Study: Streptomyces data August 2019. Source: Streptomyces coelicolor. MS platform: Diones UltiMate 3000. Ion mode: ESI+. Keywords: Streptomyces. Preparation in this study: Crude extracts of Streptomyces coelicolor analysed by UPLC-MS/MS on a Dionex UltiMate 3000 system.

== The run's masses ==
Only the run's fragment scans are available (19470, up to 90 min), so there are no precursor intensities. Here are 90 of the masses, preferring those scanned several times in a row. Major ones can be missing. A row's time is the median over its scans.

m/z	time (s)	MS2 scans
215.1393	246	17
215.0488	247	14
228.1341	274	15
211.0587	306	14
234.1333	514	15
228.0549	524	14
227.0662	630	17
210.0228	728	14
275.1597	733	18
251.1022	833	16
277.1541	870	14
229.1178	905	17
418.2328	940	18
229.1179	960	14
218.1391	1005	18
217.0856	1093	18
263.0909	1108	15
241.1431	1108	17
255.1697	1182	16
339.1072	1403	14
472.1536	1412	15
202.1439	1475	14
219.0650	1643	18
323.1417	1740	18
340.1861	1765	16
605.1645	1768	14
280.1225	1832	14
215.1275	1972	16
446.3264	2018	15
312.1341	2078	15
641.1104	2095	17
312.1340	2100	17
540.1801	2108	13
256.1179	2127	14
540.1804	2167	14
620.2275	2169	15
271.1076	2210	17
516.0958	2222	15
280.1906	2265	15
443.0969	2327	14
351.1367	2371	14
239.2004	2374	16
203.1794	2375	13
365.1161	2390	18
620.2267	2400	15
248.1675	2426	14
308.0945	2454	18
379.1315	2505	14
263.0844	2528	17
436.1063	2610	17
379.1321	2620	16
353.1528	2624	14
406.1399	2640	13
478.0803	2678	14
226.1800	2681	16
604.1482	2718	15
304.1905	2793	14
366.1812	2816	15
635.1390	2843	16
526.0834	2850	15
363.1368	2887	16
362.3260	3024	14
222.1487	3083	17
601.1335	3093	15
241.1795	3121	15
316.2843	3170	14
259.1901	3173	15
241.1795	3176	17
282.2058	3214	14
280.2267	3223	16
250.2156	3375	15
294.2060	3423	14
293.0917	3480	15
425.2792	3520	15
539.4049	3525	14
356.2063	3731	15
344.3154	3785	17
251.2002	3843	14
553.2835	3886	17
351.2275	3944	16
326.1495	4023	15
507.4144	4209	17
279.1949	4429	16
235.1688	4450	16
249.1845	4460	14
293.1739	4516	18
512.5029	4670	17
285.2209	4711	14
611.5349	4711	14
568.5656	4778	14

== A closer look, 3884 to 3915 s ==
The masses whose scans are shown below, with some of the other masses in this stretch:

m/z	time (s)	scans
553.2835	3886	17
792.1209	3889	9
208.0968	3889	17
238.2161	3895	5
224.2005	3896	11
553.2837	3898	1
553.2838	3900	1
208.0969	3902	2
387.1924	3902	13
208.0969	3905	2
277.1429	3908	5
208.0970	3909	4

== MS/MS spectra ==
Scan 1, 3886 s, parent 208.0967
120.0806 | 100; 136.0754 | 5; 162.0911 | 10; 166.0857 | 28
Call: [M+H]+ of C11H13NO3; best candidate, uncertain: N-acetylphenylalanine, CC(=O)NC(Cc1ccccc1)C(=O)O. Estimated probability 0.61.
Candidates for C11H13NO3 [M+H]+, with the chance of each:
N-acetylphenylalanine, CC(=O)NC(Cc1ccccc1)C(=O)O 61%
none of these 39%
Annotated peaks:
166.0857: C9H12NO2+ (C2H2O lost)
162.0911: C10H12NO+ (CH2O2 lost)
136.0754: C8H10NO+ (C3H4O2 lost)
120.0806: C8H10N+ (C3H4O3 lost)

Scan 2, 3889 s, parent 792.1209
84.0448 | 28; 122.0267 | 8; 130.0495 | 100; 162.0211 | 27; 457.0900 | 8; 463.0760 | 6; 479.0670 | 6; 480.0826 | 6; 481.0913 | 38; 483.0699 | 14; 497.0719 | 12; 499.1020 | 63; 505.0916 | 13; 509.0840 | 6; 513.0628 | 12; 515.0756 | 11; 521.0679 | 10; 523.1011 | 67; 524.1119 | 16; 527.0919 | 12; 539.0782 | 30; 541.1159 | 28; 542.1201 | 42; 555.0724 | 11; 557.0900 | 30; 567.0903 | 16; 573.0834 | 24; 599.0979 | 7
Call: Small ions: 130.0495 C5H8NO3+, 84.0448 C4H6NO+. No confident formula. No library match.

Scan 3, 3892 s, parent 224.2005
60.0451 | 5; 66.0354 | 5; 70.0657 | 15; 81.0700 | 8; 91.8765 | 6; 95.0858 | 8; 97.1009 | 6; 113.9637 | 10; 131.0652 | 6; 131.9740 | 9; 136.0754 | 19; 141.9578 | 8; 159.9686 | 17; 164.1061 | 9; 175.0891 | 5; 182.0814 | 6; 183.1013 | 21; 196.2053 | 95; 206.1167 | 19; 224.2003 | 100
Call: Composition C14H26NO+; not identified further. Estimated probability 0.98.
Annotated peaks:
224.2003: precursor
196.2053: C13H26N+ (CO lost)
97.1009: C7H13+
95.0858: C7H11+
81.0700: C6H9+
70.0657: C4H8N+
60.0451: C2H6NO+

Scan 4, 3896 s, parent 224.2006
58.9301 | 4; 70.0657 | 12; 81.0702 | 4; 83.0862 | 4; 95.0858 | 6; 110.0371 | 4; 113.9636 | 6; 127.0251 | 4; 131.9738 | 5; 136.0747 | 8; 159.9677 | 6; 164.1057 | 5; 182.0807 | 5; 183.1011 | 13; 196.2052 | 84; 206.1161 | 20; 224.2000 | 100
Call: Composition C14H26NO+; not identified further. Estimated probability 0.98.
Annotated peaks:
224.2000: precursor
196.2052: C13H26N+ (CO lost)
95.0858: C7H11+
83.0862: C6H11+
81.0702: C6H9+
70.0657: C4H8N+

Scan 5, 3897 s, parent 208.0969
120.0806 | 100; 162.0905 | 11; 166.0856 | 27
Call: C11H13NO3, seen as [M+H]+. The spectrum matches N-acetylphenylalanine, CC(=O)NC(Cc1ccccc1)C(=O)O (MSI level 2).
Annotated peaks:
166.0856: C9H12NO2+ (C2H2O lost)
162.0905: C10H12NO+ (CH2O2 lost)
120.0806: C8H10N+ phenylalanine immonium

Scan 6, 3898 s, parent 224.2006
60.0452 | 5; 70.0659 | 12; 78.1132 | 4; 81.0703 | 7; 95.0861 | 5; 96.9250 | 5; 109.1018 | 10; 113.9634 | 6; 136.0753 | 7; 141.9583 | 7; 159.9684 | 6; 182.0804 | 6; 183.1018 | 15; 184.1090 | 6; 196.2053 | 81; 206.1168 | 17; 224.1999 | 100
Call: Composition C14H26NO+; not identified further. Estimated probability 0.98.
Annotated peaks:
224.1999: precursor
196.2053: C13H26N+ (CO lost)
109.1018: C8H13+
95.0861: C7H11+
81.0703: C6H9+
70.0659: C4H8N+
60.0452: C2H6NO+

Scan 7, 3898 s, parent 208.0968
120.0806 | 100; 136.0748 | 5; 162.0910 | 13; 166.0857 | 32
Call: Putatively N-acetylphenylalanine (C11H13NO3, [M+H]+): CC(=O)NC(Cc1ccccc1)C(=O)O.
Annotated peaks:
166.0857: C9H12NO2+ (C2H2O lost)
162.0910: C10H12NO+ (CH2O2 lost)
120.0806: C8H10N+ phenylalanine immonium

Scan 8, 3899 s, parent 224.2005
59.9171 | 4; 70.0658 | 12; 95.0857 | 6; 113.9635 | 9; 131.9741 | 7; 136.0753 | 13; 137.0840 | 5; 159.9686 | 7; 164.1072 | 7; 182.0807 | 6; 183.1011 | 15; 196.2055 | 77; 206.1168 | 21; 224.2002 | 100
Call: Composition C14H26NO+; not identified further. Estimated probability 0.98.
Annotated peaks:
224.2002: precursor
196.2055: C13H26N+ (CO lost)
95.0857: C7H11+
70.0658: C4H8N+

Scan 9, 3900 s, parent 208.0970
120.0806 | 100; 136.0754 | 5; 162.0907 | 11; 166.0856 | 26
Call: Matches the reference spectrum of N-acetylphenylalanine. Formula C11H13NO3, ion [M+H]+, structure OC(=O)C(Cc1ccccc1)NC(C)=O.
Annotated peaks:
166.0856: C9H12NO2+ (C2H2O lost)
162.0907: C10H12NO+ (CH2O2 lost)
120.0806: C8H10N+ phenylalanine immonium

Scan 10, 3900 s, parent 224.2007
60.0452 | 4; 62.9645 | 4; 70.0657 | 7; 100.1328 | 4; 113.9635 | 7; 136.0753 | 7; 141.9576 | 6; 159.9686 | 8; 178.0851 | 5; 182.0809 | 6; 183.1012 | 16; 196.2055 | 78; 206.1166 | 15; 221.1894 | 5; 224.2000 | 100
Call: Composition C14H26NO+; not identified further. Estimated probability 0.98.
Annotated peaks:
224.2000: precursor
196.2055: C13H26N+ (CO lost)
70.0657: C4H8N+
60.0452: C2H6NO+

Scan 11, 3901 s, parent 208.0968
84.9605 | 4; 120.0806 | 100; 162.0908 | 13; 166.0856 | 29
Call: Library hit: N-acetylphenylalanine; C11H13NO3; [M+H]+; CC(=O)NC(Cc1ccccc1)C(=O)O.
Annotated peaks:
166.0856: C9H12NO2+ (C2H2O lost)
162.0908: C10H12NO+ (CH2O2 lost)
120.0806: C8H10N+ phenylalanine immonium

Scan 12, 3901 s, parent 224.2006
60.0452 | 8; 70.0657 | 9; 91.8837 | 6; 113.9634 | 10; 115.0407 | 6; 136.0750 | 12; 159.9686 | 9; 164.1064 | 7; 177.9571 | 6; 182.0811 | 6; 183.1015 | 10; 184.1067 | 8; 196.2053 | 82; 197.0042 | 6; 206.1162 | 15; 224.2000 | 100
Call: Composition C14H26NO+; not identified further. Estimated probability 0.98.
Annotated peaks:
224.2000: precursor
196.2053: C13H26N+ (CO lost)
70.0657: C4H8N+
60.0452: C2H6NO+

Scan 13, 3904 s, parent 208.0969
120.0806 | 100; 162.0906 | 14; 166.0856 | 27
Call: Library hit: N-acetylphenylalanine; C11H13NO3; [M+H]+; CC(=O)NC(Cc1ccccc1)C(=O)O.
Annotated peaks:
166.0856: C9H12NO2+ (C2H2O lost)
162.0906: C10H12NO+ (CH2O2 lost)
120.0806: C8H10N+ phenylalanine immonium

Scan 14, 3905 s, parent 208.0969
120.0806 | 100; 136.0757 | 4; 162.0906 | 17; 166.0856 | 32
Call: [M+H]+, C11H13NO3, CC(=O)NC(Cc1ccccc1)C(=O)O, N-acetylphenylalanine [level 2].
Annotated peaks:
166.0856: C9H12NO2+ (C2H2O lost)
162.0906: C10H12NO+ (CH2O2 lost)
120.0806: C8H10N+ phenylalanine immonium

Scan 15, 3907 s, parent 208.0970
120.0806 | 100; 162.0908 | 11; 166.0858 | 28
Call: Neutral formula C11H13NO3 ([M+H]+); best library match N-acetylphenylalanine, SMILES CC(=O)NC(Cc1ccccc1)C(=O)O.
Annotated peaks:
166.0858: C9H12NO2+ (C2H2O lost)
162.0908: C10H12NO+ (CH2O2 lost)
120.0806: C8H10N+ phenylalanine immonium

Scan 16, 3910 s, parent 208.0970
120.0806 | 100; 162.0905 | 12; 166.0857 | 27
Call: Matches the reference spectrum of N-acetylphenylalanine. Formula C11H13NO3, ion [M+H]+, structure CC(=O)NC(Cc1ccccc1)C(=O)O.
Annotated peaks:
166.0857: C9H12NO2+ (C2H2O lost)
162.0905: C10H12NO+ (CH2O2 lost)
120.0806: C8H10N+ phenylalanine immonium

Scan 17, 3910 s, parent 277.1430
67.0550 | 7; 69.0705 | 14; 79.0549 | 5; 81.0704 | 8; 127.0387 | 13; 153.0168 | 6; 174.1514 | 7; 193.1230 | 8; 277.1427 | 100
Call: Composition C16H21O4+; not identified further. Estimated probability 0.93.
Candidates for C16H20O4 [M+H]+, with the chance of each:
C#CCCCCCCCC(=O)Cc1cc(O)cc(=O)o1 (in silico) 19%
none of these 81%
Annotated peaks:
277.1427: precursor
193.1230: C12H17O2+ (C4H4O2 lost)
153.0168: C7H5O4+
127.0387: C6H7O3+
81.0704: C6H9+
79.0549: C6H7+
69.0705: C5H9+
67.0550: C5H7+

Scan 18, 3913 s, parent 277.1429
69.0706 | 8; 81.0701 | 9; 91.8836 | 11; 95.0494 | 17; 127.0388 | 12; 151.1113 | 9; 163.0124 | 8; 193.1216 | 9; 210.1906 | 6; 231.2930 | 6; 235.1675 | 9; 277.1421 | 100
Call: Best ion formula, uncertain: C16H21O4+. Estimated probability 0.69.
Candidates for C16H20O4 [M+H]+, with the chance of each:
CC(C)=CCCC(C)=CC(=O)Oc1c(C)occc1=O 13%
CC(C)=CCCC(C)=CC(=O)Oc1cc(C)oc(=O)c1 4%
none of these 83%
Annotated peaks:
277.1421: precursor
193.1216: C12H17O2+ (C4H4O2 lost)
151.1113: C10H15O+
127.0388: C6H7O3+
95.0494: C6H7O+
81.0701: C6H9+
69.0706: C5H9+

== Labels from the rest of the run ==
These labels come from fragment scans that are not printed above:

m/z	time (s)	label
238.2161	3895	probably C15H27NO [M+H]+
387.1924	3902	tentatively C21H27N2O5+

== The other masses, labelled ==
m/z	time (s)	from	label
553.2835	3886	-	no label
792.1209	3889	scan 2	no label
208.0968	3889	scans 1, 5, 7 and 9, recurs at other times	putatively N-acetylphenylalanine, C11H13NO3 [M+H]+ (perhaps background, or a peak's tail)
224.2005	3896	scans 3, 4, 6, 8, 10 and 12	C14H26NO+
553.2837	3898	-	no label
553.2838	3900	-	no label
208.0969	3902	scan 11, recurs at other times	putatively N-acetylphenylalanine, C11H13NO3 [M+H]+ (perhaps background, or a peak's tail)
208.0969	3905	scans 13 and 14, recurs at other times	putatively N-acetylphenylalanine, C11H13NO3 [M+H]+ (perhaps background, or a peak's tail)
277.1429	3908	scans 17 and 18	C16H21O4+
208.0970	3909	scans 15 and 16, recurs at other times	putatively N-acetylphenylalanine, C11H13NO3 [M+H]+ (perhaps background, or a peak's tail)